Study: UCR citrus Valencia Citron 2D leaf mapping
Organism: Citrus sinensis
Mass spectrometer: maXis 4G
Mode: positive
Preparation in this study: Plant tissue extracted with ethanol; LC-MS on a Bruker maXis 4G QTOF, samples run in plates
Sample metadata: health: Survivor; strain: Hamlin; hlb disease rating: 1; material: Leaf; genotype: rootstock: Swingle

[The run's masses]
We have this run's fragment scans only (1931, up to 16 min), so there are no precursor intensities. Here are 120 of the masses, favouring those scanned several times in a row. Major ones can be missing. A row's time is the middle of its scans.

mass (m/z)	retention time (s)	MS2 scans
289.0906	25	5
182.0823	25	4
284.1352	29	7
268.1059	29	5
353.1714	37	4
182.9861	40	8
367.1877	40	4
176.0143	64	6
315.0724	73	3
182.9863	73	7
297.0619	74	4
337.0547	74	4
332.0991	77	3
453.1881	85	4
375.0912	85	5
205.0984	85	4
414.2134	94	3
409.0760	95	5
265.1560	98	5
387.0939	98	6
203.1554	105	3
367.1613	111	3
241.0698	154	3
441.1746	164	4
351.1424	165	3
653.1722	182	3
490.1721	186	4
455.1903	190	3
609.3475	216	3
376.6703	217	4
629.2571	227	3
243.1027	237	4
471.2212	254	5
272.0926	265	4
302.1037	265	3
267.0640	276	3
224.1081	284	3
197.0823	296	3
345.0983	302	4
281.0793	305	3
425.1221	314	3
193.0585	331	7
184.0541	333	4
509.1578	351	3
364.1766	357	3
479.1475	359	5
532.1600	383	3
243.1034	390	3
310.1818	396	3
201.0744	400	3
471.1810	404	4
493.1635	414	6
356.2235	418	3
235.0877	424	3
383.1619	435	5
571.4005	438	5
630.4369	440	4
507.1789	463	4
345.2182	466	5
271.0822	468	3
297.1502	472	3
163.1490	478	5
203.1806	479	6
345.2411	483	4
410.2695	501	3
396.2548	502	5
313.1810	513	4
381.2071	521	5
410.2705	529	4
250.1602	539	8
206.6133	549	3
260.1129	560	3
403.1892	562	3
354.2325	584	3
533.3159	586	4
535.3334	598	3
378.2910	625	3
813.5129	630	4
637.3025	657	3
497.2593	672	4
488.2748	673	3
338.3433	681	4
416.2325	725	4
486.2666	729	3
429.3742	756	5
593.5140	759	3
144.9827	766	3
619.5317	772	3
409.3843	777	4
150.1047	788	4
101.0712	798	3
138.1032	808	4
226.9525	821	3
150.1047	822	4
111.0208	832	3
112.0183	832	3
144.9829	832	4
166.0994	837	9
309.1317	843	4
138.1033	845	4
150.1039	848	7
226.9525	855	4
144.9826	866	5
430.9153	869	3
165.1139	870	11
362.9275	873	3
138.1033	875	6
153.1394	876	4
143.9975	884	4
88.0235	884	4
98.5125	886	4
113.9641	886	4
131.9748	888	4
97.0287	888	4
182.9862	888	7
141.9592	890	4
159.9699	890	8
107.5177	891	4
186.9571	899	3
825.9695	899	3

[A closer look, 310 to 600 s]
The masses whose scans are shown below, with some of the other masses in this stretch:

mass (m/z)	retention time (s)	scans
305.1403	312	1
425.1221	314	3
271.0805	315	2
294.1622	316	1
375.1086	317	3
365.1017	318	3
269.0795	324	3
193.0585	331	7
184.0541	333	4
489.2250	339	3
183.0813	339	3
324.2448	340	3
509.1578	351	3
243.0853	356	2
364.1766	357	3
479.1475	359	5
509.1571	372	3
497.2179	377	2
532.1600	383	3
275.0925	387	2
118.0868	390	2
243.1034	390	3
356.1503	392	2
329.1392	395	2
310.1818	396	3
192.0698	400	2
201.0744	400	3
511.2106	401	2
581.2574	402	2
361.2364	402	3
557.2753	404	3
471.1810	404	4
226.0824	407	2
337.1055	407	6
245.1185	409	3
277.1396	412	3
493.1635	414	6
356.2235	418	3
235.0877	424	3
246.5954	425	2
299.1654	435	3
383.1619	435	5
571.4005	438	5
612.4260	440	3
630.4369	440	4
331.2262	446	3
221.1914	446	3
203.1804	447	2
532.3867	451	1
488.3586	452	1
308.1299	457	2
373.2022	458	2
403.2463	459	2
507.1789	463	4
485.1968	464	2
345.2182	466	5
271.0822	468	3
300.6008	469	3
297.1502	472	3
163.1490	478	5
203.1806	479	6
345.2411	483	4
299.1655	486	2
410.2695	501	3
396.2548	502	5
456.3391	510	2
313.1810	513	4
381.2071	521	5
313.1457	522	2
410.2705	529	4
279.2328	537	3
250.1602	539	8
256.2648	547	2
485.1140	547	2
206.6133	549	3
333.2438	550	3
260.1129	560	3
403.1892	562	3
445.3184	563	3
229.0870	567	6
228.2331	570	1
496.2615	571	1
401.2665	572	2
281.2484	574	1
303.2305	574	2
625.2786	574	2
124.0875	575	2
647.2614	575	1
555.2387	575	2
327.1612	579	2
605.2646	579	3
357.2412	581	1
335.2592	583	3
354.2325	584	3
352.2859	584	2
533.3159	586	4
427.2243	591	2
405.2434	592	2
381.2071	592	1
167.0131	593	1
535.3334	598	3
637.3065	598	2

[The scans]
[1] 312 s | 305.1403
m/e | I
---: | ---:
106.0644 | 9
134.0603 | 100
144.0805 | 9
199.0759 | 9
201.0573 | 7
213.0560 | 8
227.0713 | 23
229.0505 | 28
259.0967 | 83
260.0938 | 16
Ion C17H21O5+, likely [M+H]+ of C17H20O5; structure open. Much of the strong signal is not assigned to this ion.

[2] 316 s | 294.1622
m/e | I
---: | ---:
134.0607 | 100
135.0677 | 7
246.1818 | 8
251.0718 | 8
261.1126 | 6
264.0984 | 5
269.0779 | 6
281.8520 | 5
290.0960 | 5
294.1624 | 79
[M+H]+ of C18H19N3O, probably N-[2-(1H-indol-3-yl)ethyl]-2-(methylamino)benzamide, CNc1ccccc1C(=O)NCCc1c[nH]c2ccccc12. A better scan would help confirm this. (p = 0.72).
Peak formulas, by exact mass:
  294.1624: C18H20N3O+ precursor
  134.0607: C8H8NO+ (piece *C(=O)c1ccccc1NC)
Chance of each structure for C18H19N3O [M+H]+:
  0.72 N-[2-(1H-indol-3-yl)ethyl]-2-(methylamino)benzamide, CNc1ccccc1C(=O)NCCc1c[nH]c2ccccc12
  0.28 none of these

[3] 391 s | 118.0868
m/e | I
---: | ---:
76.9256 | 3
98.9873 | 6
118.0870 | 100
Best ion formula, uncertain: C5H12NO2+. A better scan would help confirm this.

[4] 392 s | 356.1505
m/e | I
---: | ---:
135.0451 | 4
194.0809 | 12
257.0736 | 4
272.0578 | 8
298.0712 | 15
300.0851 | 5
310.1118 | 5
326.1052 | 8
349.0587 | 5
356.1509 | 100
Ion C20H22NO5+, likely [M+H]+ of C20H21NO5; structure open. (p = 0.90). Class: Quinolines and derivatives. A better scan would help confirm this.
Peak formulas, by exact mass:
  356.1509: C20H22NO5+ precursor
  326.1052: C18H16NO5+ (loss of C2H6)
  298.0712: C16H12NO5+ (loss of C4H10)
  272.0578: C14H10NO5+ (loss of C6H12)
  194.0809: C10H12NO3+ (loss of C10H10O2)
  135.0451: C8H7O2+

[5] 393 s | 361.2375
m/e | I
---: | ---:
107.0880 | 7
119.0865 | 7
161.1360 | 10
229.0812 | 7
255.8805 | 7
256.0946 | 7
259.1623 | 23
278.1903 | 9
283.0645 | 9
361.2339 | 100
Best ion formula, uncertain: C20H34NaO4+. A better scan would help confirm this.

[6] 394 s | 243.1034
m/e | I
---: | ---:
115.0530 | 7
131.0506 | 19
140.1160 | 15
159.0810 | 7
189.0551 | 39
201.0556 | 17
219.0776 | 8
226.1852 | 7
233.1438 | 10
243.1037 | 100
Ion formula C15H15O3+; adduct and structure open. A better scan would help confirm this.

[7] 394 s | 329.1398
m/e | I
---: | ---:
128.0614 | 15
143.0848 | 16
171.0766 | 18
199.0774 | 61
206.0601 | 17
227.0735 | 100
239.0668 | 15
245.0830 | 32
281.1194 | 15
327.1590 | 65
Best ion formula, uncertain: C19H21O5+. Much of the strong signal is not assigned to this ion.

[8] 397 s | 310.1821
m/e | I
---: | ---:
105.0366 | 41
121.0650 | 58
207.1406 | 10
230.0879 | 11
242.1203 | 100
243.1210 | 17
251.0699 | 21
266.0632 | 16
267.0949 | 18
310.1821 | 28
Ion formula C20H24NO2+; adduct and structure open. A better scan would help confirm this. (p = 0.93).
Peak formulas, by exact mass:
  310.1821: C20H24NO2+ precursor
  242.1203: C15H16NO2+ (loss of C5H8)
  207.1406: C13H19O2+ (loss of C7H5N)
  121.0650: C8H9O+ (loss of C12H15NO)

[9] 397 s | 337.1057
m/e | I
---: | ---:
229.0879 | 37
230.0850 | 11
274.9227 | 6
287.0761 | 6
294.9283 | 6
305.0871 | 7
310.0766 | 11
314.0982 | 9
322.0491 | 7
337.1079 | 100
Best ion formula, uncertain: C18H18NaO5+. A better scan would help confirm this.

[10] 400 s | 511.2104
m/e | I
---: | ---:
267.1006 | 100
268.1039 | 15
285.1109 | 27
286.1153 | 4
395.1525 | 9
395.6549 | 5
Best ion formula, uncertain: C30H32NaO6+. (p = 0.67).
Peak formulas, by exact mass:
  395.1525: C23H23O6+ (loss of C7H9Na)

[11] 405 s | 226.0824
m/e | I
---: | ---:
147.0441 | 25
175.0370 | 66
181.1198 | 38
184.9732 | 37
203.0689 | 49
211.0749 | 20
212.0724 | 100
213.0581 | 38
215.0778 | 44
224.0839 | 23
No confident formula. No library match.

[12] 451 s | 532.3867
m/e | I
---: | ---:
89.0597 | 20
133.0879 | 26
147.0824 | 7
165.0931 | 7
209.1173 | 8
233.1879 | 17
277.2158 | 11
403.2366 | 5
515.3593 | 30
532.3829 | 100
Best ion formula, uncertain: C28H54NO8+. A better scan would help confirm this. (p = 0.74).
Peak formulas, by exact mass:
  532.3829: C28H54NO8+ precursor
  515.3593: C28H51O8+ (loss of NH3)
  403.2366: C20H35O8+ (loss of C8H19N)
  277.2158: C18H29O2+
  209.1173: C12H17O3+
  165.0931: C10H13O2+
  147.0824: C10H11O+
Chance of each structure for C28H50O8 [M+NH4]+:
  0.13 CC(C)(C)CC(C)(C)c1ccc(OCCOCCOCCOCCOCCOCCOCCO)cc1
  0.04 CCCCCCCCc1ccc(OCCOCCOCCOCCOCCOCCOCCO)cc1
  0.83 none of these

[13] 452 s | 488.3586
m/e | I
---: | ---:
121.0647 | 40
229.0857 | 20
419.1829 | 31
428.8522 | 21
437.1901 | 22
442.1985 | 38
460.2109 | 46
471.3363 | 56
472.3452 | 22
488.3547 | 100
Losses from the precursor: NH3 to 471.3363. No confident formula. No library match.

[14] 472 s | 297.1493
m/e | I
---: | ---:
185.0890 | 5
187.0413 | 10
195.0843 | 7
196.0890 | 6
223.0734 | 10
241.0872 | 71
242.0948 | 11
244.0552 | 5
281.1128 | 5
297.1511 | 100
Ion formula C19H21O3+; adduct and structure open. (p = 0.93).
Peak formulas, by exact mass:
  297.1511: C19H21O3+ precursor
  241.0872: C15H13O3+ (loss of C4H8)
  187.0413: C11H7O3+ (loss of C8H14)

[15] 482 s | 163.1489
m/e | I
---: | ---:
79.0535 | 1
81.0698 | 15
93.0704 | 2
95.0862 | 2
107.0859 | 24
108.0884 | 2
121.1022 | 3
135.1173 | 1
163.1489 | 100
Ion formula C12H19+; adduct and structure open. (p = 1.00).
Peak formulas, by exact mass:
  163.1489: C12H19+ precursor
  135.1173: C10H15+ (loss of C2H4)
  121.1022: C9H13+ (loss of C3H6)
  107.0859: C8H11+ (loss of C4H8)
  95.0862: C7H11+ (loss of C5H8)
  93.0704: C7H9+ (loss of C5H10)
  81.0698: C6H9+ (loss of C6H10)
  79.0535: C6H7+ (loss of C6H12)

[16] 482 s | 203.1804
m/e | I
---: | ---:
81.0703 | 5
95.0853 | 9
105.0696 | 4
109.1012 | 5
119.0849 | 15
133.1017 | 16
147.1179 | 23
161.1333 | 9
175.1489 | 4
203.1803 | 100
Ion formula C15H23+; adduct and structure open. (p = 1.00).
Peak formulas, by exact mass:
  203.1803: C15H23+ precursor
  175.1489: C13H19+ (loss of C2H4)
  161.1333: C12H17+ (loss of C3H6)
  147.1179: C11H15+ (loss of C4H8)
  133.1017: C10H13+ (loss of C5H10)
  119.0849: C9H11+ (loss of C6H12)
  109.1012: C8H13+ (loss of C7H10)
  105.0696: C8H9+ (loss of C7H14)
  95.0853: C7H11+ (loss of C8H12)
  81.0703: C6H9+ (loss of C9H14)

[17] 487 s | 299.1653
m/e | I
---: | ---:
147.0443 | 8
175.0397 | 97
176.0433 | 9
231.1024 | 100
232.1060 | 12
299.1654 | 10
Ion formula C19H23O3+; adduct and structure open. (p = 1.00). Class: Coumarins and derivatives.
Peak formulas, by exact mass:
  299.1654: C19H23O3+ precursor
  231.1024: C14H15O3+ (loss of C5H8)
  175.0397: C10H7O3+ (loss of C9H16)
  147.0443: C9H7O2+ (loss of C10H16O)

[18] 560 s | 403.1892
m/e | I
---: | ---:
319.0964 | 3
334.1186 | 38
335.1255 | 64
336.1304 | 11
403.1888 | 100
Ion C24H28NaO4+, likely [M+Na]+ of C24H28O4; structure open. (p = 0.98).
Peak formulas, by exact mass:
  403.1888: C24H28NaO4+ precursor
  335.1255: C19H20NaO4+ (loss of C5H8)
  319.0964: C18H16NaO4+ (loss of C6H12)
Chance of each structure for C24H28O4 [M+Na]+:
  0.26 Ponfolin, C=CC(C)(C)Oc1c2c(c(C(C)(C)C=C)c3oc(=O)ccc13)OC(C)(C)C=C2
  0.04 Clausarin, C=CC(C)(C)c1cc2c(O)c3c(c(C(C)(C)C=C)c2oc1=O)OC(C)(C)C=C3
  0.70 none of these

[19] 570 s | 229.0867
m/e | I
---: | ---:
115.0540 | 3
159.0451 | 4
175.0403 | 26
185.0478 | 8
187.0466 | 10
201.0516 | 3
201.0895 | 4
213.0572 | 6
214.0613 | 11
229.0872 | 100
Ion formula C14H13O3+; adduct and structure open.

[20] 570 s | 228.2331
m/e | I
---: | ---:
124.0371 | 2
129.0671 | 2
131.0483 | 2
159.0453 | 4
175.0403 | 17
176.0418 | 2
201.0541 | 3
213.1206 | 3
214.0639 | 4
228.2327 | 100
Best ion formula, uncertain: C14H30NO+. A better scan would help confirm this.

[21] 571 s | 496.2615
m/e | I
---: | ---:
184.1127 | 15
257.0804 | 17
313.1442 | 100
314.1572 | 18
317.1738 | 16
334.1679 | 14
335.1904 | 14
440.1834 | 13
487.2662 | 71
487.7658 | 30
No confident formula. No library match.

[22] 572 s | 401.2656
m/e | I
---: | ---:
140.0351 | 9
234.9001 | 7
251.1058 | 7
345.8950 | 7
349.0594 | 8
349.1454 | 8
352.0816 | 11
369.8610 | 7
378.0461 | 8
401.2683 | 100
Best ion formula, uncertain: C23H38NaO4+. This ion alone may not settle the call.

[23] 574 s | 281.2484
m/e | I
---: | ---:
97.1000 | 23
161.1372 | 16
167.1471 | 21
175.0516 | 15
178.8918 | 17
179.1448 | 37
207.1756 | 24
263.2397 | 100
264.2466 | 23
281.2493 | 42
Ion formula C18H33O2+; adduct and structure open. Much of the strong signal is not assigned to this ion.

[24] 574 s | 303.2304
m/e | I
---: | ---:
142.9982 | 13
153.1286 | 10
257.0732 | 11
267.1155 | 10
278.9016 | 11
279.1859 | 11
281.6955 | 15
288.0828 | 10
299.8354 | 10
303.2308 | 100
Ion formula C18H32NaO2+; adduct and structure open. This ion alone may not settle the call.

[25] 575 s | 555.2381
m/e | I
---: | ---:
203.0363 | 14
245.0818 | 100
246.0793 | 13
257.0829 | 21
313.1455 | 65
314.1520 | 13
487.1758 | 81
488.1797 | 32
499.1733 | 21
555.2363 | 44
Ion C34H35O7+, likely [M+H]+ of C34H34O7; structure open. (p = 0.89).
Peak formulas, by exact mass:
  555.2363: C34H35O7+ precursor
  499.1733: C30H27O7+ (loss of C4H8)
  487.1758: C29H27O7+ (loss of C5H8)
  313.1455: C19H21O4+
  257.0829: C15H13O4+
  245.0818: C14H13O4+
  203.0363: C11H7O4+

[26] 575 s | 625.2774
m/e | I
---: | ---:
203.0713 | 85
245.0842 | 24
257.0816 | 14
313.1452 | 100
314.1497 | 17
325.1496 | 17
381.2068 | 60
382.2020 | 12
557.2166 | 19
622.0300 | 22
Ion formula C38H41O8+; adduct and structure open. (p = 1.00).
Peak formulas, by exact mass:
  557.2166: C33H33O8+ (loss of C5H8)
  381.2068: C24H29O4+
  313.1452: C19H21O4+
  257.0816: C15H13O4+
  245.0842: C14H13O4+
  203.0713: C12H11O3+

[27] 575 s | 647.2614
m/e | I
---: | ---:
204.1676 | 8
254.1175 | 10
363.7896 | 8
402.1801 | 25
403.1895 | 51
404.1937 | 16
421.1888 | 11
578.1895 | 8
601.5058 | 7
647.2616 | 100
Best ion formula, uncertain: C38H40NaO8+. A better scan would help confirm this. (p = 0.81)

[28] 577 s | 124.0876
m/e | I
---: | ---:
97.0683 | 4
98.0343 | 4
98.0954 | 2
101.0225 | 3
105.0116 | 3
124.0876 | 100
Best ion formula, uncertain: C6H10N3+. A better scan would help confirm this.

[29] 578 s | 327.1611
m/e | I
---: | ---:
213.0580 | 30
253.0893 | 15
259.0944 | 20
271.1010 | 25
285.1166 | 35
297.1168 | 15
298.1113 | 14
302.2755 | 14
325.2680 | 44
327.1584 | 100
Ion formula C20H23O4+; adduct and structure open. A better scan would help confirm this. Much of the strong signal is not assigned to this ion.

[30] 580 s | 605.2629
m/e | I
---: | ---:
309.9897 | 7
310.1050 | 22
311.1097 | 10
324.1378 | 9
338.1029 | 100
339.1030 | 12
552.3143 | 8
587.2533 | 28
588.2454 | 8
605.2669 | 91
Losses from the precursor: H2O to 587.2533. Candidate ion formulas, none certain: C35H38N2NaO6+, score 0.22. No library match.

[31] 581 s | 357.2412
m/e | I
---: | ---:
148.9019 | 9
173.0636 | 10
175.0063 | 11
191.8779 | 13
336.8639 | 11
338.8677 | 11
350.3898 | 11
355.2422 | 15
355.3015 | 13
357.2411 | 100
Best ion formula, uncertain: C21H34NaO3+. This ion alone may not settle the call.

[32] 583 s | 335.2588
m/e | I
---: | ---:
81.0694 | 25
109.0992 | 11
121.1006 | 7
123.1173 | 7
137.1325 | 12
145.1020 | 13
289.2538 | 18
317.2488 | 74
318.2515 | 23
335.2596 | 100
Ion formula C21H35O3+; adduct and structure open. (p = 0.99).
Peak formulas, by exact mass:
  335.2596: C21H35O3+ precursor
  317.2488: C21H33O2+ (loss of H2O)
  289.2538: C20H33O+ (loss of CH2O2)
  145.1020: C11H13+ (loss of C10H22O3)
  137.1325: C10H17+ (loss of C11H18O3)
  123.1173: C9H15+
  121.1006: C9H13+
  81.0694: C6H9+

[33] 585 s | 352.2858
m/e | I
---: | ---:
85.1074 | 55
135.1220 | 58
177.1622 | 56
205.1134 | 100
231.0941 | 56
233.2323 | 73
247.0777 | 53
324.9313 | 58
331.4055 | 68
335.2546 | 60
Best ion formula, uncertain: C21H38NO3+. Much of the strong signal is not assigned to this ion.

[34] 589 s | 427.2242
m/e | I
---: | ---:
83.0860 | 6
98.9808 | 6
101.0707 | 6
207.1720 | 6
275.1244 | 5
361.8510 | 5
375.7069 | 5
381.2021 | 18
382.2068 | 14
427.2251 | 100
Losses from the precursor: CH3NO to 382.2068. Small ions: 101.0707 C4H9N2O+, 83.0860 C6H11+. No confident formula. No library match.

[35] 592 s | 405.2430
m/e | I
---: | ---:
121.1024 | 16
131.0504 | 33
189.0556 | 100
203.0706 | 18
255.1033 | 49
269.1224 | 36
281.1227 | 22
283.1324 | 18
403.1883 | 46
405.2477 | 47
Small ions: 121.1024 C9H13+. No confident formula. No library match.

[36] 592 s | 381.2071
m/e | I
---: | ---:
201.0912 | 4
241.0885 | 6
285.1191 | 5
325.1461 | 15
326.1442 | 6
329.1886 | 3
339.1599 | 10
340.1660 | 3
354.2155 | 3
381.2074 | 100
Best ion formula, uncertain: C24H29O4+. A better scan would help confirm this.

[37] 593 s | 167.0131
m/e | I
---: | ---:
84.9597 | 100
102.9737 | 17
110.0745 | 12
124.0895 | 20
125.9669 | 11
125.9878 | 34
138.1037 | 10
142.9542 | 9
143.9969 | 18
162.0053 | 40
Probably not a sample metabolite as such: calcium adduct ion, CaC5H7N2O2+. (p = 0.89)

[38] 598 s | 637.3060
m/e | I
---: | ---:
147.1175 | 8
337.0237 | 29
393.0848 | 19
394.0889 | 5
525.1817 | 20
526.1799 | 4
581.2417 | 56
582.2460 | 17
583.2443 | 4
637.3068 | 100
Best ion formula, uncertain: C33H51O8P2+. (p = 0.58).
Peak formulas, by exact mass:
  637.3068: C33H51O8P2+ precursor
  581.2417: C29H43O8P2+ (loss of C4H8)
  525.1817: C25H35O8P2+ (loss of C8H16)
  393.0848: C15H23O8P2+
  147.1175: C11H15+

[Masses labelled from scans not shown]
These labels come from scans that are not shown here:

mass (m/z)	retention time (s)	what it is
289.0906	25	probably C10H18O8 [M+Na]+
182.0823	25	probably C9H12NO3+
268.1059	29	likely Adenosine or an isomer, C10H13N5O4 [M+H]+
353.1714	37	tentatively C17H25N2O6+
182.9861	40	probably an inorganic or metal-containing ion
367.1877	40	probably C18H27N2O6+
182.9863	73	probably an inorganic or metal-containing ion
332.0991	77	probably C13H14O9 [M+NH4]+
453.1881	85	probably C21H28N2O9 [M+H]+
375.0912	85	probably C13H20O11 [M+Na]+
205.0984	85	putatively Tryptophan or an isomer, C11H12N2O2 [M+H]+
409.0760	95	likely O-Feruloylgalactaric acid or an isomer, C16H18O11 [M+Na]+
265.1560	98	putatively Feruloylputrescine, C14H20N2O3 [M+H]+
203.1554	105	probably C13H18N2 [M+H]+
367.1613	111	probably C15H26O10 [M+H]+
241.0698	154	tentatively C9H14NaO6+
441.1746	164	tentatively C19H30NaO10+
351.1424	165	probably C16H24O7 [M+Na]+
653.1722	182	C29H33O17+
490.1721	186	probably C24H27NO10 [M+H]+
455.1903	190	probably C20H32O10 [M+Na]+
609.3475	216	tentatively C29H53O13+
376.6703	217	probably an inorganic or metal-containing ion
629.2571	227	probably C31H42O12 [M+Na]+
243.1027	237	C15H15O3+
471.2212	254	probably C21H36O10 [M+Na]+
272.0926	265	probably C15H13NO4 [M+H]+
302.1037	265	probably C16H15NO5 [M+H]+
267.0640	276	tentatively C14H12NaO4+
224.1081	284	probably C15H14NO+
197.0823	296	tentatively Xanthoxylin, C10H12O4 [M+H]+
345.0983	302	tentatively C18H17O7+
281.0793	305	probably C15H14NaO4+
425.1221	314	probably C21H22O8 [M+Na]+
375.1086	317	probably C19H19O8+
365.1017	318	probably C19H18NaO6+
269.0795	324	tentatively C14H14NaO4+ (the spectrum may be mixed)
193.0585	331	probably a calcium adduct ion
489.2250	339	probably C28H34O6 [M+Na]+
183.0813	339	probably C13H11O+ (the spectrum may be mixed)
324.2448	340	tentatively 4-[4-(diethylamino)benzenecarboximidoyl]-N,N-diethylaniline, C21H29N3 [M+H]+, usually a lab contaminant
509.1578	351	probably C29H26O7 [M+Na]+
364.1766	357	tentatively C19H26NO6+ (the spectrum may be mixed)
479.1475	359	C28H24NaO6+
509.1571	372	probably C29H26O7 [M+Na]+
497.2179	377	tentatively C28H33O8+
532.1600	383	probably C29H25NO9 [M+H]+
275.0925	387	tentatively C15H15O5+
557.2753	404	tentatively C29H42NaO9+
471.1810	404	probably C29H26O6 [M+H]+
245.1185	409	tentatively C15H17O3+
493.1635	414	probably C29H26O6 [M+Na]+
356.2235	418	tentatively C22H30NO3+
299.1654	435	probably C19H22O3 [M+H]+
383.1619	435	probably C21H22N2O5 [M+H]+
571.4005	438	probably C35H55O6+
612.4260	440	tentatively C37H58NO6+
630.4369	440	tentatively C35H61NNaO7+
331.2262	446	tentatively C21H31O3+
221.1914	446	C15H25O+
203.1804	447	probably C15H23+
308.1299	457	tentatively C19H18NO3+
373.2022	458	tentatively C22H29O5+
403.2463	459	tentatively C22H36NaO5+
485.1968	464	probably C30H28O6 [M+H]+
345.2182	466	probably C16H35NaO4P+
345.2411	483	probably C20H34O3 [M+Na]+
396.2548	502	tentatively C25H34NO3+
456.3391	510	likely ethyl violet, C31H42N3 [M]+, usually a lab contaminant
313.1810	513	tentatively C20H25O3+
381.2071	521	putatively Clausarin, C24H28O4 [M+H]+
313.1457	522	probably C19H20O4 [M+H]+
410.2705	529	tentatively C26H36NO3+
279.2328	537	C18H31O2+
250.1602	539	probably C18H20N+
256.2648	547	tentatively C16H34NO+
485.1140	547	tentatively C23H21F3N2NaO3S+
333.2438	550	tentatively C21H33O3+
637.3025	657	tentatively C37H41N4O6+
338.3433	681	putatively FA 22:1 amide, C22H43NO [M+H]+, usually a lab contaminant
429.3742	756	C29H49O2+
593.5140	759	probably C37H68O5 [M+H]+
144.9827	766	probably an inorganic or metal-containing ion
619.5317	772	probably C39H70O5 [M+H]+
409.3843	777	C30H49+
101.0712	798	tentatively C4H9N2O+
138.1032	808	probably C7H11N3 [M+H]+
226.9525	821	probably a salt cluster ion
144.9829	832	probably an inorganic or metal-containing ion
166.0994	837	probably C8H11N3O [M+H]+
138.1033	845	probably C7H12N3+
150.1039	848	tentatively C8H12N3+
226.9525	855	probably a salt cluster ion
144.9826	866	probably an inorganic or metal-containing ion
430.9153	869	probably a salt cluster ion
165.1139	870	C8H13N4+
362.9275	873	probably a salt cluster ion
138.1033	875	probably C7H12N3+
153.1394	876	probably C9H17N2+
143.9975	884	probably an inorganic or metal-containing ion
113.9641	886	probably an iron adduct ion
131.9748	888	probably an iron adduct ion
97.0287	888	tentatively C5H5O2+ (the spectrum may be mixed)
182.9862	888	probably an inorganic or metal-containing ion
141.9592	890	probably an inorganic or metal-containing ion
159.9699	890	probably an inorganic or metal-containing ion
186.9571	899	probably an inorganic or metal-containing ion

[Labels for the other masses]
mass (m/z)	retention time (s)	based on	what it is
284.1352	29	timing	probably [M+NH4]+ of the molecule that gives 289.0906 (C10H18O8)
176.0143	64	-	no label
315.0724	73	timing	probably [M+H]+ of the molecule that gives 332.0991 (C13H14O9)
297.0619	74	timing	probably [M+H-H2O]+ of the molecule that gives 332.0991 (C13H14O9)
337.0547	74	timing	probably [M+Na]+ of the molecule that gives 332.0991 (C13H14O9)
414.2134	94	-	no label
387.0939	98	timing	probably [M+H]+ of the molecule that gives 409.0760 (likely O-Feruloylgalactaric acid or an isomer)
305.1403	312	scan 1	probably C17H20O5 [M+H]+ (the spectrum may be mixed)
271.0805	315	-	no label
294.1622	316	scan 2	likely N-[2-(1H-indol-3-yl)ethyl]-2-(methylamino)benzamide, C18H19N3O [M+H]+
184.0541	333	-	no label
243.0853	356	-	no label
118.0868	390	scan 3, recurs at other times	tentatively C5H12NO2+ (perhaps background, or a peak's tail)
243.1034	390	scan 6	probably C15H15O3+
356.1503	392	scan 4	probably C20H21NO5 [M+H]+
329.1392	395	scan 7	tentatively C19H21O5+ (the spectrum may be mixed)
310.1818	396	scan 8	probably C20H24NO2+
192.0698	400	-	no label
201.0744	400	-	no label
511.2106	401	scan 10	tentatively C30H32NaO6+
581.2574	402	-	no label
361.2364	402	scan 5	tentatively C20H34NaO4+
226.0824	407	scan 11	no label
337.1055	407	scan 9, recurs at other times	tentatively C18H18NaO5+ (perhaps background, or a peak's tail)
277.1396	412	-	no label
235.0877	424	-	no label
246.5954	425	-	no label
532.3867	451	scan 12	tentatively C28H54NO8+
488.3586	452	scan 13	no label
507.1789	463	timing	probably [M+Na]+ of the molecule that gives 485.1968 (C30H28O6)
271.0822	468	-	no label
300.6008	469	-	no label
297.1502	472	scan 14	C19H21O3+
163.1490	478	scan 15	C12H19+
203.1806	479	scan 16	C15H23+
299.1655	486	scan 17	C19H23O3+
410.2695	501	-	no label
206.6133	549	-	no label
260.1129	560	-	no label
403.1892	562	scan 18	probably C24H28O4 [M+Na]+
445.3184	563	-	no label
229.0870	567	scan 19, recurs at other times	probably C14H13O3+ (perhaps background, or a peak's tail)
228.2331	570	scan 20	tentatively C14H30NO+
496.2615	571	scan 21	no label
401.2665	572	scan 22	tentatively C23H38NaO4+
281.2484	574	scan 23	probably C18H33O2+ (the spectrum may be mixed)
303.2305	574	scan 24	probably C18H32NaO2+
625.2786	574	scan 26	C38H41O8+
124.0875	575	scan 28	tentatively C6H10N3+
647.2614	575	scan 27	tentatively C38H40NaO8+
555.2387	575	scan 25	probably C34H34O7 [M+H]+
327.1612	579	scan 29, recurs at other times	probably C20H23O4+ (the spectrum may be mixed) (perhaps background, or a peak's tail)
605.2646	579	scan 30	no label
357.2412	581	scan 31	tentatively C21H34NaO3+
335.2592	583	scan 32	C21H35O3+
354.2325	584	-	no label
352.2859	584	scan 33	tentatively C21H38NO3+ (the spectrum may be mixed)
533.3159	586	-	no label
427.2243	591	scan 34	no label
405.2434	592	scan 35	no label
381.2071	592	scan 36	tentatively C24H29O4+
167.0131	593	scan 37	probably a calcium adduct ion
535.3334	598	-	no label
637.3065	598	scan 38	tentatively C33H51O8P2+
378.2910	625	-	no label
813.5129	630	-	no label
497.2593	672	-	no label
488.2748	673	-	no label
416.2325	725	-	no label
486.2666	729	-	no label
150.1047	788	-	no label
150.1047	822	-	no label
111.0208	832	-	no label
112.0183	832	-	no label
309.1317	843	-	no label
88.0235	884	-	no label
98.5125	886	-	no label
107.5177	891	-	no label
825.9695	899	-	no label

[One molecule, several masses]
- At 25 s, 2 masses probably come from one molecule, C10H18O8: 289.0906 [M+Na]+ and 284.1352 [M+NH4]+.
- At 77 s, 4 masses probably come from one molecule, C13H14O9: 332.0991 [M+NH4]+, 315.0724 [M+H]+, 337.0547 [M+Na]+ and 297.0619 [M+H-H2O]+.
- At 95 s, 2 masses probably come from one molecule, likely O-Feruloylgalactaric acid or an isomer (C16H18O11): 409.0760 [M+Na]+ and 387.0939 [M+H]+.
- At 464 s, 2 masses probably come from one molecule, C30H28O6: 485.1968 [M+H]+ and 507.1789 [M+Na]+.